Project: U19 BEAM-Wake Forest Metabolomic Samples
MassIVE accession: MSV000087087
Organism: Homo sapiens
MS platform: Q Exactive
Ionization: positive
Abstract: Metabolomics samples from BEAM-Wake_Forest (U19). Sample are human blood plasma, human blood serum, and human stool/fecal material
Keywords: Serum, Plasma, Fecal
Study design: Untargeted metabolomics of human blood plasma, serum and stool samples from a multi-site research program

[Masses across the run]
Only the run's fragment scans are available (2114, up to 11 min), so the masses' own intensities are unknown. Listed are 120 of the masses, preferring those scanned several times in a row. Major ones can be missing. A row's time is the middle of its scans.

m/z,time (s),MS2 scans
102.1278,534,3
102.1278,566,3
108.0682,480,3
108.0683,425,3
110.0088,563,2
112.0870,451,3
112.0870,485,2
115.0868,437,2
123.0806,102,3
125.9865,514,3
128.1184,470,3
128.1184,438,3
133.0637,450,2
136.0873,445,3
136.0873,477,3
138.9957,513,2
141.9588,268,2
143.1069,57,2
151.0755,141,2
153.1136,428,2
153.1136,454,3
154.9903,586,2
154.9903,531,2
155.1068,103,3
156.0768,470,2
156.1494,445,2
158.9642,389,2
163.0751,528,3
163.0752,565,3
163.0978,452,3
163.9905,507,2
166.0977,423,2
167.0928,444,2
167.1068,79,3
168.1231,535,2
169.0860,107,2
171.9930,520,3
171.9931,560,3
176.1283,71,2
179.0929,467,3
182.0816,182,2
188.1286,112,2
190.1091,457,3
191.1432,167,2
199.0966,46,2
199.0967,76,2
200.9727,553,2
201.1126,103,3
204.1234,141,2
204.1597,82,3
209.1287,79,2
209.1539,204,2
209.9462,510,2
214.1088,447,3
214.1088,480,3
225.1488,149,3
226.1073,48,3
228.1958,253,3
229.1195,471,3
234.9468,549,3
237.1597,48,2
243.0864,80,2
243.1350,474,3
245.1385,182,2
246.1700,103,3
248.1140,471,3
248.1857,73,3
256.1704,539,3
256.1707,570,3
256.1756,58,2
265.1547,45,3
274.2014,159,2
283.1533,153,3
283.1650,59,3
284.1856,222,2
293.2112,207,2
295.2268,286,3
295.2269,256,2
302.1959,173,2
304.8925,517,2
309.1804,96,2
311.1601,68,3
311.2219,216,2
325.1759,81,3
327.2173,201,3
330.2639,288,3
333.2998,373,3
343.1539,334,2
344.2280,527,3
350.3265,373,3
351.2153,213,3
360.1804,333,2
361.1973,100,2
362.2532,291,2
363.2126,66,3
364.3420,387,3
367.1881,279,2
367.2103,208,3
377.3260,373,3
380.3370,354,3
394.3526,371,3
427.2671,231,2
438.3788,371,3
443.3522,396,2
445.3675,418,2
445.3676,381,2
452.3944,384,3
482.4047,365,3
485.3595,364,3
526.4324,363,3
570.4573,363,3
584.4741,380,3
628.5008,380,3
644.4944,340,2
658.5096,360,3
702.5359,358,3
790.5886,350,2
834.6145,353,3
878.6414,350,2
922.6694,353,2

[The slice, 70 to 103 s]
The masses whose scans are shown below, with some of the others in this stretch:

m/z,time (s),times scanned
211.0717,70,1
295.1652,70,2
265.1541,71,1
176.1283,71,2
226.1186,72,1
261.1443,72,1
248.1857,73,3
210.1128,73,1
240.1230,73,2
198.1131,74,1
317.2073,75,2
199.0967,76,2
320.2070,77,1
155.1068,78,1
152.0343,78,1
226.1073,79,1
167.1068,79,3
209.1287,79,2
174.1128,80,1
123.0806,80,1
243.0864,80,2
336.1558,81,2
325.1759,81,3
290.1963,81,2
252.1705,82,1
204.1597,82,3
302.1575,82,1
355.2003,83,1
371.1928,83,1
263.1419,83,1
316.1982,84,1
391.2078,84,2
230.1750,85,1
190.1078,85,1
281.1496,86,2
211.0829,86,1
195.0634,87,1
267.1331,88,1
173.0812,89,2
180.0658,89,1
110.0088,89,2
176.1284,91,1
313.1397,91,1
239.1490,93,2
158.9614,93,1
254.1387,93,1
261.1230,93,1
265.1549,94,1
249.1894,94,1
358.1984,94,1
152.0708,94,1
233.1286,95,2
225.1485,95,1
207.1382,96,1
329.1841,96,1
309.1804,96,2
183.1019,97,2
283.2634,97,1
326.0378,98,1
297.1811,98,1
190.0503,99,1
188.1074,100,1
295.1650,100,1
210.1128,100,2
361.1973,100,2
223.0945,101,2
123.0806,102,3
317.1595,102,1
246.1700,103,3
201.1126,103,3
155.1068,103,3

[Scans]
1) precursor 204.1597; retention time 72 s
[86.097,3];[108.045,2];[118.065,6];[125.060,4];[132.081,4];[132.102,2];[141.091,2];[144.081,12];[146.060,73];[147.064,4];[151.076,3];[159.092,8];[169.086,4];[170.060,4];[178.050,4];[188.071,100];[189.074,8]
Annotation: No formula scored well. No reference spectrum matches.

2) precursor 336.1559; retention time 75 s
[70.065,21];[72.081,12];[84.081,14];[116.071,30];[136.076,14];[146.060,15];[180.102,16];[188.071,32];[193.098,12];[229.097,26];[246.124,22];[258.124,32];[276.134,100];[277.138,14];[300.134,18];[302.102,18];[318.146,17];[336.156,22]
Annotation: Ion C16H22N3O5+, likely [M+H]+ of C16H21N3O5; structure open. This scan alone may not settle the call. (p = 0.85).
Fragment ions: m/z 70.065 C4H8N+; m/z 72.081 C4H10N+; m/z 84.081 C5H10N+; m/z 116.071 C5H10NO2+; m/z 136.076 C8H10NO+; m/z 146.060 C9H8NO+; m/z 180.102 C10H14NO2+; m/z 188.071 C11H10NO2+; m/z 193.098 C10H13N2O2+; m/z 229.097 C13H13N2O2+; m/z 246.124 C13H16N3O2+ (loss of C3H6O3); m/z 258.124 C14H16N3O2+ (loss of C2H6O3); m/z 276.134 C14H18N3O3+ (loss of C2H4O2); m/z 300.134 C16H18N3O3+ (loss of 2 H2O); m/z 336.156 C16H22N3O5+ (precursor)

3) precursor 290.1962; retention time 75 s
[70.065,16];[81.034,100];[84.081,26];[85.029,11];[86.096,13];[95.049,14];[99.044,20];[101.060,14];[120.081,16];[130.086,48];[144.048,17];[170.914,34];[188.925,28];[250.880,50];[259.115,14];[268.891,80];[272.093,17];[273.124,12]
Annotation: Best ion formula, uncertain: C14H28NO5+. (p = 0.83).
Fragment ions: m/z 70.065 C4H8N+; m/z 81.034 C5H5O+; m/z 84.081 C5H10N+; m/z 85.029 C4H5O2+; m/z 86.096 C5H12N+; m/z 95.049 C6H7O+; m/z 99.044 C5H7O2+; m/z 101.060 C5H9O2+; m/z 120.081 C8H10N+; m/z 130.086 C6H12NO2+

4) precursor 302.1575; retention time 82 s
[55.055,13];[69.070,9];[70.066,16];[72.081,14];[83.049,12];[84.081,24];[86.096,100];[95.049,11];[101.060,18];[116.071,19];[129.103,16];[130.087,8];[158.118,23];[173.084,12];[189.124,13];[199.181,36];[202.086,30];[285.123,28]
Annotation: Best ion formula, uncertain: C12H25NNaO6+. This ion alone may not settle the call. (p = 0.52).
Fragment ions: m/z 55.055 C4H7+; m/z 69.070 C5H9+; m/z 70.066 C4H8N+; m/z 72.081 C4H10N+; m/z 83.049 C5H7O+; m/z 84.081 C5H10N+; m/z 86.096 C5H12N+; m/z 95.049 C6H7O+; m/z 101.060 C5H9O2+; m/z 116.071 C5H10NO2+; m/z 130.087 C6H12NO2+; m/z 158.118 C8H16NO2+

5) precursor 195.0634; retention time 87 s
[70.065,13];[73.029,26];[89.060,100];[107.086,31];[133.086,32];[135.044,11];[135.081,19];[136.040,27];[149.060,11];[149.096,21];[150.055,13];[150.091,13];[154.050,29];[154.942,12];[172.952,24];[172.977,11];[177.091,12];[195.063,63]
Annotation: Small ions: 154.050 C7H8NO3+, 107.086 C8H11+, 89.060 C4H9O2+, 73.029 C3H5O2+. No formula scored well. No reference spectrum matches.

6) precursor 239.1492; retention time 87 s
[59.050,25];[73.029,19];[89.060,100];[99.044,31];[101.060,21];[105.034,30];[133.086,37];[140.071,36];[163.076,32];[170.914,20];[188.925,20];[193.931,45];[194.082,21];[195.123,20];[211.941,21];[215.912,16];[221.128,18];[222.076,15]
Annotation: Best ion formula, uncertain: C10H23O6+. (p = 0.59).
Candidates for C10H22O6 [M+H]+, with the chance of each: pentaethylene glycol, OCCOCCOCCOCCOCCO 0.38; something else 0.62
Fragment ions: m/z 59.050 C3H7O+; m/z 73.029 C3H5O2+; m/z 89.060 C4H9O2+; m/z 99.044 C5H7O2+; m/z 101.060 C5H9O2+; m/z 105.034 C7H5O+; m/z 133.086 C6H13O3+; m/z 195.123 C8H19O5+ (loss of C2H4O)

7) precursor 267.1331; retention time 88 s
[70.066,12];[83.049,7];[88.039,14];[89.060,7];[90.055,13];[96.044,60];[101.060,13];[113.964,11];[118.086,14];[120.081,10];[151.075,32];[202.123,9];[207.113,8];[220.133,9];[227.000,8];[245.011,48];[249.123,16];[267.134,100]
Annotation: Neutral losses: H2O to 249.123, C2H4O2 to 207.113. Small ions: 120.081 C8H10N+, 118.086 C5H12NO2+, 101.060 C5H9O2+, 96.044 C5H6NO+, 90.055 C3H8NO2+, 89.060 C4H9O2+, 88.039 C3H6NO2+, 83.049 C5H7O+, 70.066 C4H8N+. No formula scored well. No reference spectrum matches.

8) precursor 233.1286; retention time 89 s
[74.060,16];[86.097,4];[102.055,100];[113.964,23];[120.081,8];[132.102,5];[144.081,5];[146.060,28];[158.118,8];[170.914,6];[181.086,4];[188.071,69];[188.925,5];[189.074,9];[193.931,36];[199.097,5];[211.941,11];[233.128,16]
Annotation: Tentatively 2-(dimethylamino)-3-(1H-indol-3-yl)propanoic acid, CN(C)C(Cc1c[nH]c2ccccc12)C(=O)O (C13H16N2O2, [M+H]+). (p = 0.70).
Candidates for C13H16N2O2 [M+H]+, with the chance of each: 2-(dimethylamino)-3-(1H-indol-3-yl)propanoic acid, CN(C)C(Cc1c[nH]c2ccccc12)C(=O)O 0.70; something else 0.30
Fragment ions: m/z 74.060 C3H8NO+; m/z 86.097 C5H12N+; m/z 102.055 C4H8NO2+; m/z 120.081 C8H10N+; m/z 144.081 C10H10N+ (loss of C3H7NO2); m/z 146.060 C9H8NO+ (loss of C4H9NO); m/z 188.071 C11H10NO2+ (loss of C2H7N); m/z 233.128 C13H17N2O2+ (precursor)

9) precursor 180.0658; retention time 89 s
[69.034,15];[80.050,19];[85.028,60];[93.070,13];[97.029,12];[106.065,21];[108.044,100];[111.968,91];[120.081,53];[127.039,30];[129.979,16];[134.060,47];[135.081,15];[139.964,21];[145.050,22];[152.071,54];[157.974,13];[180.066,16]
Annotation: Neutral losses: CO to 152.071, CH2O2 to 134.060, C2H2O3 to 106.065. Small ions: 152.071 C8H10NO2+, 127.039 C6H7O3+, 120.081 C8H10N+, 108.044 C6H6NO+, 106.065 C7H8N+, 97.029 C5H5O2+, 93.070 C7H9+, 85.028 C4H5O2+, 80.050 C5H6N+, 69.034 C4H5O+. No formula scored well. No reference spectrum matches.

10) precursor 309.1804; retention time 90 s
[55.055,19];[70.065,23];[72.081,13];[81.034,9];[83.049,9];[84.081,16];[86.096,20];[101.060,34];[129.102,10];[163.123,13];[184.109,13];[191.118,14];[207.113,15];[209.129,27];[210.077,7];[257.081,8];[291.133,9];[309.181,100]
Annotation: Best ion formula, uncertain: C16H25N2O4+. This scan alone may not settle the call. (p = 0.64).
Fragment ions: m/z 55.055 C4H7+; m/z 70.065 C4H8N+; m/z 72.081 C4H10N+; m/z 81.034 C5H5O+; m/z 83.049 C5H7O+; m/z 84.081 C5H10N+; m/z 86.096 C5H12N+; m/z 101.060 C5H9O2+; m/z 129.102 C6H13N2O+; m/z 163.123 C10H15N2+; m/z 191.118 C11H15N2O+; m/z 207.113 C11H15N2O2+; m/z 209.129 C11H17N2O2+; m/z 210.077 C10H12NO4+ (loss of C6H13N); m/z 309.181 C16H25N2O4+ (precursor)

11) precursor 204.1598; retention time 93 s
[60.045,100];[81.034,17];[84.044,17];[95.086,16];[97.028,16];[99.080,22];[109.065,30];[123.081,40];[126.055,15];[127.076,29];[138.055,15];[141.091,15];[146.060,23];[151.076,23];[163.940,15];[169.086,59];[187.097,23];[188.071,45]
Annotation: Best ion formula, uncertain: C10H22NO3+. This scan alone may not settle the call. (p = 0.84).
Fragment ions: m/z 81.034 C5H5O+; m/z 95.086 C7H11+; m/z 97.028 C5H5O2+; m/z 99.080 C6H11O+; m/z 109.065 C7H9O+; m/z 123.081 C8H11O+; m/z 127.076 C7H11O2+; m/z 141.091 C8H13O2+

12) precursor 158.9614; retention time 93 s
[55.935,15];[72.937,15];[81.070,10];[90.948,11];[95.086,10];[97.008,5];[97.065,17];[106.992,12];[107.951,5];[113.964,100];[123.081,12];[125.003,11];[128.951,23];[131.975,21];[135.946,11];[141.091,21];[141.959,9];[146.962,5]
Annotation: Likely salt cluster ion. (p = 0.80)

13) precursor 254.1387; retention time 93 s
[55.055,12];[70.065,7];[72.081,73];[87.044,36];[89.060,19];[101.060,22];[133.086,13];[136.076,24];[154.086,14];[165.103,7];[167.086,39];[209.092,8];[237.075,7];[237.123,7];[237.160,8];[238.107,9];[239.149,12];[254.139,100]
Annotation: Best ion formula, uncertain: C13H20NO4+. (p = 0.70).
Fragment ions: m/z 55.055 C4H7+; m/z 70.065 C4H8N+; m/z 72.081 C4H10N+; m/z 87.044 C4H7O2+; m/z 89.060 C4H9O2+; m/z 101.060 C5H9O2+; m/z 133.086 C6H13O3+; m/z 136.076 C8H10NO+; m/z 154.086 C8H12NO2+; m/z 238.107 C12H16NO4+ (loss of CH4); m/z 254.139 C13H20NO4+ (precursor)

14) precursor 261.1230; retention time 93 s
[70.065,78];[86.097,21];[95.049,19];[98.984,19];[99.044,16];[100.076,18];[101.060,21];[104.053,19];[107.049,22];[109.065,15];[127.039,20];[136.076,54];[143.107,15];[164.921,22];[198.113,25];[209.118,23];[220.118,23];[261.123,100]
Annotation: Tentatively cyclo(tyrosyl-prolyl), O=C1NC(Cc2ccc(O)cc2)C(=O)N2CCCC12 or a related isomer (C14H16N2O3, [M+H]+). (p = 0.58).
Fragment ions: m/z 70.065 C4H8N+; m/z 86.097 C5H12N+; m/z 95.049 C6H7O+; m/z 99.044 C5H7O2+; m/z 100.076 C5H10NO+; m/z 101.060 C5H9O2+; m/z 107.049 C7H7O+; m/z 109.065 C7H9O+; m/z 127.039 C6H7O3+; m/z 136.076 C8H10NO+; m/z 261.123 C14H17N2O3+ (precursor)

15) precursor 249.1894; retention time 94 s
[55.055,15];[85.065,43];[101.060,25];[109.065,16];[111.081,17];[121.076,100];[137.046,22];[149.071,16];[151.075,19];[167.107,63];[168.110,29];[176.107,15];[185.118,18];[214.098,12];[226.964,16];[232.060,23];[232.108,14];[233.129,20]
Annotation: No formula scored well. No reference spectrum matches.

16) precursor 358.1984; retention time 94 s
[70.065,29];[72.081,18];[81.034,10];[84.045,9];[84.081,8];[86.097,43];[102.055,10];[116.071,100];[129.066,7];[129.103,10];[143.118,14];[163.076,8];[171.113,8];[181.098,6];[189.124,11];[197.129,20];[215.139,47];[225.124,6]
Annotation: Tentatively Glu-Ile-Pro, CCC(C)C(NC(=O)C(N)CCC(=O)O)C(=O)N1CCCC1C(=O)O or a related isomer (C16H27N3O6, [M+H]+). (p = 0.51).
Candidates for C16H27N3O6 [M+H]+, with the chance of each: Glu-Ile-Pro, CCC(C)C(NC(=O)C(N)CCC(=O)O)C(=O)N1CCCC1C(=O)O 0.24; Glu-Leu-Pro, CC(C)CC(NC(=O)C(N)CCC(=O)O)C(=O)N1CCCC1C(=O)O 0.11; something else 0.65
Fragment ions: m/z 70.065 C4H8N+; m/z 72.081 C4H10N+; m/z 81.034 C5H5O+; m/z 84.045 C4H6NO+; m/z 84.081 C5H10N+; m/z 86.097 C5H12N+; m/z 102.055 C4H8NO2+; m/z 116.071 C5H10NO2+; m/z 129.066 C5H9N2O2+; m/z 129.103 C6H13N2O+; m/z 143.118 C7H15N2O+; m/z 163.076 C10H11O2+; m/z 171.113 C8H15N2O2+; m/z 181.098 C9H13N2O2+; m/z 189.124 C8H17N2O3+; m/z 197.129 C10H17N2O2+; m/z 215.139 C10H19N2O3+; m/z 225.124 C11H17N2O3+

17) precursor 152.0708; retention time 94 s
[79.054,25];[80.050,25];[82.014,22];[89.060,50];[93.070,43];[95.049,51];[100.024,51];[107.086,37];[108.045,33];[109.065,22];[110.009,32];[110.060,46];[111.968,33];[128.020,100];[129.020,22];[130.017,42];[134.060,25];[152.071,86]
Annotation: Ion C8H10NO2+, likely [M+H]+ of C8H9NO2; structure open.

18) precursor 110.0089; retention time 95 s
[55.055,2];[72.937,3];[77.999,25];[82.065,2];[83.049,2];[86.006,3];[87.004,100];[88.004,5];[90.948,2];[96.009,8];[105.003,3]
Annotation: Reads as magnesium adduct ion (MgC3H4NO2+). (p = 0.76)

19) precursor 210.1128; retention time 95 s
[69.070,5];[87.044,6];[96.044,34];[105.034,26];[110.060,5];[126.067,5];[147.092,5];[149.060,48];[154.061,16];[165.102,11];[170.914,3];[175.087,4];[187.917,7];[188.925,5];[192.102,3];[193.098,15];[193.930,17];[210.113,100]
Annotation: Composition C11H16NO3+; not identified further. This scan alone may not settle the call. (p = 0.91).
Fragment ions: m/z 69.070 C5H9+; m/z 87.044 C4H7O2+; m/z 96.044 C5H6NO+; m/z 105.034 C7H5O+; m/z 110.060 C6H8NO+; m/z 149.060 C9H9O2+ (loss of C2H7NO); m/z 192.102 C11H14NO2+ (loss of H2O); m/z 210.113 C11H16NO3+ (precursor)

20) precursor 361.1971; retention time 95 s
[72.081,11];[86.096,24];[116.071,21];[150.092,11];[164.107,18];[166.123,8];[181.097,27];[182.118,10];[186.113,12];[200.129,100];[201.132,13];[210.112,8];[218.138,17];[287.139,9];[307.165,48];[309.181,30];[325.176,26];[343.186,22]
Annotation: Ion C16H29N2O7+, likely [M+H]+ of C16H28N2O7; structure open. (p = 0.86). Class: Carboxylic acids and derivatives.
Fragment ions: m/z 72.081 C4H10N+; m/z 86.096 C5H12N+; m/z 116.071 C5H10NO2+; m/z 150.092 C9H12NO+; m/z 164.107 C10H14NO+; m/z 166.123 C10H16NO+; m/z 181.097 C9H13N2O2+; m/z 182.118 C10H16NO2+; m/z 186.113 C9H16NO3+; m/z 200.129 C10H18NO3+; m/z 210.112 C11H16NO3+; m/z 218.138 C10H20NO4+; m/z 307.165 C16H23N2O4+ (loss of 3 H2O); m/z 325.176 C16H25N2O5+ (loss of 2 H2O); m/z 343.186 C16H27N2O6+ (loss of H2O)

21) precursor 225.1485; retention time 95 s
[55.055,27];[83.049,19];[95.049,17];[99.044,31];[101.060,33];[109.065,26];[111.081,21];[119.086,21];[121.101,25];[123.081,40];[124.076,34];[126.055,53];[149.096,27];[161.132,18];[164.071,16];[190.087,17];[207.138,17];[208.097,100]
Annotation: Ion C13H21O3+, likely [M+H]+ of C13H20O3; structure open. (p = 0.92).
Fragment ions: m/z 55.055 C4H7+; m/z 83.049 C5H7O+; m/z 95.049 C6H7O+; m/z 99.044 C5H7O2+; m/z 101.060 C5H9O2+; m/z 109.065 C7H9O+; m/z 111.081 C7H11O+; m/z 119.086 C9H11+; m/z 121.101 C9H13+; m/z 123.081 C8H11O+; m/z 149.096 C10H13O+ (loss of C3H8O2); m/z 161.132 C12H17+ (loss of CH2O2 + H2O); m/z 207.138 C13H19O2+ (loss of H2O)

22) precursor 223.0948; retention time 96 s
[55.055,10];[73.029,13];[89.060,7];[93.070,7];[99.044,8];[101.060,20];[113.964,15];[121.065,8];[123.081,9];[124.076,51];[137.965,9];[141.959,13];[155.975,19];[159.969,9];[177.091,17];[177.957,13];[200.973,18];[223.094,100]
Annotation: Small ions: 123.081 C8H11O+, 121.065 C8H9O+, 101.060 C5H9O2+, 99.044 C5H7O2+, 93.070 C7H9+, 89.060 C4H9O2+, 73.029 C3H5O2+, 55.055 C4H7+. No formula scored well. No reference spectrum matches.

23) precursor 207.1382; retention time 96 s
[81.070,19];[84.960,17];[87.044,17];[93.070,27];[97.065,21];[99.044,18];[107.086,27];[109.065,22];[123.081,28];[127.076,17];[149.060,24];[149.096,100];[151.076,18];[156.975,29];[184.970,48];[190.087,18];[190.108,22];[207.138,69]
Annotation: Elutes with scan 21, and the two masses fit one molecule, C13H20O3, as [M+H]+ there and [M+H-H2O]+ here. Without that clue: Neutral losses: C4H8 to 151.076. Small ions: 151.076 C9H11O2+, 149.096 C10H13O+, 127.076 C7H11O2+, 123.081 C8H11O+, 109.065 C7H9O+, 107.086 C8H11+, 99.044 C5H7O2+, 97.065 C6H9O+, 93.070 C7H9+, 87.044 C4H7O2+, 81.070 C6H9+. No formula scored well. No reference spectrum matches.

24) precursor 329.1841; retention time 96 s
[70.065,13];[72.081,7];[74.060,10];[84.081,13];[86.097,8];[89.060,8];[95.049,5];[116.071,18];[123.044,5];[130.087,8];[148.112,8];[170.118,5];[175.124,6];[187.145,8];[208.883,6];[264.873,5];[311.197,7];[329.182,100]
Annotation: Small ions: 170.118 C9H16NO2+, 148.112 C10H14N+, 130.087 C6H12NO2+, 123.044 C7H7O2+, 116.071 C5H10NO2+, 95.049 C6H7O+, 89.060 C4H9O2+, 86.097 C5H12N+, 84.081 C5H10N+, 74.060 C3H8NO+, 72.081 C4H10N+, 70.065 C4H8N+. No formula scored well. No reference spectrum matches.

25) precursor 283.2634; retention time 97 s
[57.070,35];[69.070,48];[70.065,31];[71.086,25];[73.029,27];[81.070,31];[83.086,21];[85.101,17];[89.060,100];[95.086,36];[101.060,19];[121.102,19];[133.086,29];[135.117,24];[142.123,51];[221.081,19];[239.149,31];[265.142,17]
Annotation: Small ions: 101.060 C5H9O2+, 95.086 C7H11+, 89.060 C4H9O2+, 85.101 C6H13+, 83.086 C6H11+, 81.070 C6H9+, 73.029 C3H5O2+, 71.086 C5H11+, 70.065 C4H8N+, 69.070 C5H9+, 57.070 C4H9+. No formula scored well. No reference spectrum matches.

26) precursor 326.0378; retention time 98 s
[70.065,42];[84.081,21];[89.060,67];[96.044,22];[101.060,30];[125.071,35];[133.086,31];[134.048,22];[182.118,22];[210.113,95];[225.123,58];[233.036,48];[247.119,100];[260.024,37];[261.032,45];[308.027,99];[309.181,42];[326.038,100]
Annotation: Best ion formula, uncertain: C11H12N5O3S2+. This scan alone may not settle the call.

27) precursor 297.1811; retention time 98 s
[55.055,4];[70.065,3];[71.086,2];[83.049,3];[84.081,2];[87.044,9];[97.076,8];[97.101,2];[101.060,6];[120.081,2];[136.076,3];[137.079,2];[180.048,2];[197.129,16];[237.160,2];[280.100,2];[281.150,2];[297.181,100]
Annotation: Best ion formula, uncertain: C15H25N2O4+. (p = 0.59).
Fragment ions: m/z 55.055 C4H7+; m/z 70.065 C4H8N+; m/z 71.086 C5H11+; m/z 83.049 C5H7O+; m/z 84.081 C5H10N+; m/z 87.044 C4H7O2+; m/z 97.076 C5H9N2+; m/z 97.101 C7H13+; m/z 101.060 C5H9O2+; m/z 120.081 C8H10N+; m/z 136.076 C8H10NO+; m/z 197.129 C10H17N2O2+; m/z 237.160 C13H21N2O2+ (loss of C2H4O2); m/z 281.150 C14H21N2O4+ (loss of CH4); m/z 297.181 C15H25N2O4+ (precursor)

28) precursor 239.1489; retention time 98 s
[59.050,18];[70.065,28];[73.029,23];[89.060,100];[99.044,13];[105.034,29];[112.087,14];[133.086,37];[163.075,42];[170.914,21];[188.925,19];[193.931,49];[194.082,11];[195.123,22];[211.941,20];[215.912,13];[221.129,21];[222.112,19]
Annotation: Small ions: 133.086 C6H13O3+, 112.087 C5H10N3+, 89.060 C4H9O2+, 70.065 C4H8N+, 59.050 C3H7O+. No formula scored well. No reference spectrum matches.

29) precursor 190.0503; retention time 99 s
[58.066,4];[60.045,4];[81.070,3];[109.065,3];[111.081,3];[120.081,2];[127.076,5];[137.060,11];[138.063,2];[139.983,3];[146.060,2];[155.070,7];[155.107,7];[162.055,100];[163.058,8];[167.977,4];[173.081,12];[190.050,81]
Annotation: Tentatively Kynurenic acid, O=C(O)c1cc(=O)c2ccccc2[nH]1 (C10H7NO3, [M+H]+). (p = 0.60).
Candidates for C10H7NO3 [M+H]+, with the chance of each: Kynurenic acid, O=C(O)c1cc(=O)c2ccccc2[nH]1 0.60; 8-hydroxy-2-quinolinecarboxylic acid, O=C(O)c1ccc2cccc(O)c2n1 0.06; something else 0.34
Fragment ions: m/z 162.055 C9H8NO2+ (loss of CO); m/z 190.050 C10H8NO3+ (precursor)

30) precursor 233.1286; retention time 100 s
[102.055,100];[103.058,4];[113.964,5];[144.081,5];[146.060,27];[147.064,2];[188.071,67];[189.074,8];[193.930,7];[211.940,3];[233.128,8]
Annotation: [M+H]+ of C13H16N2O2, probably 2-(dimethylamino)-3-(1H-indol-3-yl)propanoic acid, CN(C)C(Cc1c[nH]c2ccccc12)C(=O)O. (p = 0.71). Class: Indoles and derivatives.
Candidates for C13H16N2O2 [M+H]+, with the chance of each: 2-(dimethylamino)-3-(1H-indol-3-yl)propanoic acid, CN(C)C(Cc1c[nH]c2ccccc12)C(=O)O 0.71; something else 0.29
Fragment ions: m/z 102.055 C4H8NO2+; m/z 144.081 C10H10N+ (loss of C3H7NO2); m/z 146.060 C9H8NO+ (loss of C4H9NO); m/z 188.071 C11H10NO2+ (loss of C2H7N); m/z 233.128 C13H17N2O2+ (precursor)

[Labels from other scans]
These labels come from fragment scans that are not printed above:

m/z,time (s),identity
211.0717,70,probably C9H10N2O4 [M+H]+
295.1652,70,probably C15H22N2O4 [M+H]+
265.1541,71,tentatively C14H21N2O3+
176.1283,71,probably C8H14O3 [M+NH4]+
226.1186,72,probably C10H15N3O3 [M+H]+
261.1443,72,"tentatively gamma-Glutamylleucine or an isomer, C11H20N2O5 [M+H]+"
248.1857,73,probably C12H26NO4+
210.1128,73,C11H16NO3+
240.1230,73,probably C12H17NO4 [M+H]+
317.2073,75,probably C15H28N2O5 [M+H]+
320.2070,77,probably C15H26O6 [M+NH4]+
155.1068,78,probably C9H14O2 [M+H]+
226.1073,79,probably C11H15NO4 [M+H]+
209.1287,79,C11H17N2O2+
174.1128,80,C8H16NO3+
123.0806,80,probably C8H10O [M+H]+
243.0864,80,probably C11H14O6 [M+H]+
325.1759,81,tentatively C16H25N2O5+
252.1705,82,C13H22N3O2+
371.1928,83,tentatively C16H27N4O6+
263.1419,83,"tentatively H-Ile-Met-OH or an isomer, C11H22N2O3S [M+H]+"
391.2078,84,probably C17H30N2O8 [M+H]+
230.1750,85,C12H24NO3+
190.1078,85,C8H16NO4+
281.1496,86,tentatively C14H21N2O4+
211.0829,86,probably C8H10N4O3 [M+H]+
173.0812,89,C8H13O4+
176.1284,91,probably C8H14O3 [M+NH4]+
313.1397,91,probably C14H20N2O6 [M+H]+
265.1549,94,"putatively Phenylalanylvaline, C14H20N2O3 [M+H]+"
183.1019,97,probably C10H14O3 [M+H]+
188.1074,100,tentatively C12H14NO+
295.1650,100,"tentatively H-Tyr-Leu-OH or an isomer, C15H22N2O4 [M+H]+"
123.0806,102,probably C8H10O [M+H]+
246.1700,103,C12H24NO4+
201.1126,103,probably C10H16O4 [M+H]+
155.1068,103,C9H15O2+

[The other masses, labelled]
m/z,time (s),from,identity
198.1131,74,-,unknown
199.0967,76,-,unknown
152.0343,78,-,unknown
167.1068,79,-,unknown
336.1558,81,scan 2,probably C16H21N3O5 [M+H]+
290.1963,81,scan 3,tentatively C14H28NO5+
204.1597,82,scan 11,tentatively C10H22NO3+
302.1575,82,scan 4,tentatively C12H25NNaO6+
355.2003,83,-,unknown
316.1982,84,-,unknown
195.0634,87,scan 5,unknown
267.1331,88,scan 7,unknown
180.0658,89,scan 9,unknown
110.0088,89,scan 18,probably a magnesium adduct ion
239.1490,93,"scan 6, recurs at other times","tentatively C10H23O6+ (perhaps background, or a peak's tail)"
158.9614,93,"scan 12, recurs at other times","probably a salt cluster ion (perhaps background, or a peak's tail)"
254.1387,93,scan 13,tentatively C13H20NO4+
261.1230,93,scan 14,"tentatively cyclo(tyrosyl-prolyl) or an isomer, C14H16N2O3 [M+H]+"
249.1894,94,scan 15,unknown
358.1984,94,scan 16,"tentatively Glu-Ile-Pro or an isomer, C16H27N3O6 [M+H]+"
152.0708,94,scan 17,probably C8H9NO2 [M+H]+
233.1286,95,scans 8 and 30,"likely 2-(dimethylamino)-3-(1H-indol-3-yl)propanoic acid, C13H16N2O2 [M+H]+"
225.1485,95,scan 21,probably C13H20O3 [M+H]+
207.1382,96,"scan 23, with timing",probably [M+H-H2O]+ of the molecule that gives 225.1485 (C13H20O3)
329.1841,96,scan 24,unknown
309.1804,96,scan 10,tentatively C16H25N2O4+
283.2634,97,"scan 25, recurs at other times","unknown (perhaps background, or a peak's tail)"
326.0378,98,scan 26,tentatively C11H12N5O3S2+
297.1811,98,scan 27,tentatively C15H25N2O4+
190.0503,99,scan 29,"tentatively Kynurenic acid, C10H7NO3 [M+H]+"
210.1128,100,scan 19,probably C11H16NO3+
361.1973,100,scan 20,probably C16H28N2O7 [M+H]+
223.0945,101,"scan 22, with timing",probably [M+Na]+ of the molecule that gives 201.1126 (C10H16O4)
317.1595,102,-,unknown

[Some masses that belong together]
- At 95 s, 2 masses probably come from one molecule, C13H20O3: 225.1485 [M+H]+ and 207.1382 [M+H-H2O]+.
- At 103 s, 2 masses probably come from one molecule, C10H16O4: 201.1126 [M+H]+ and 223.0945 [M+Na]+.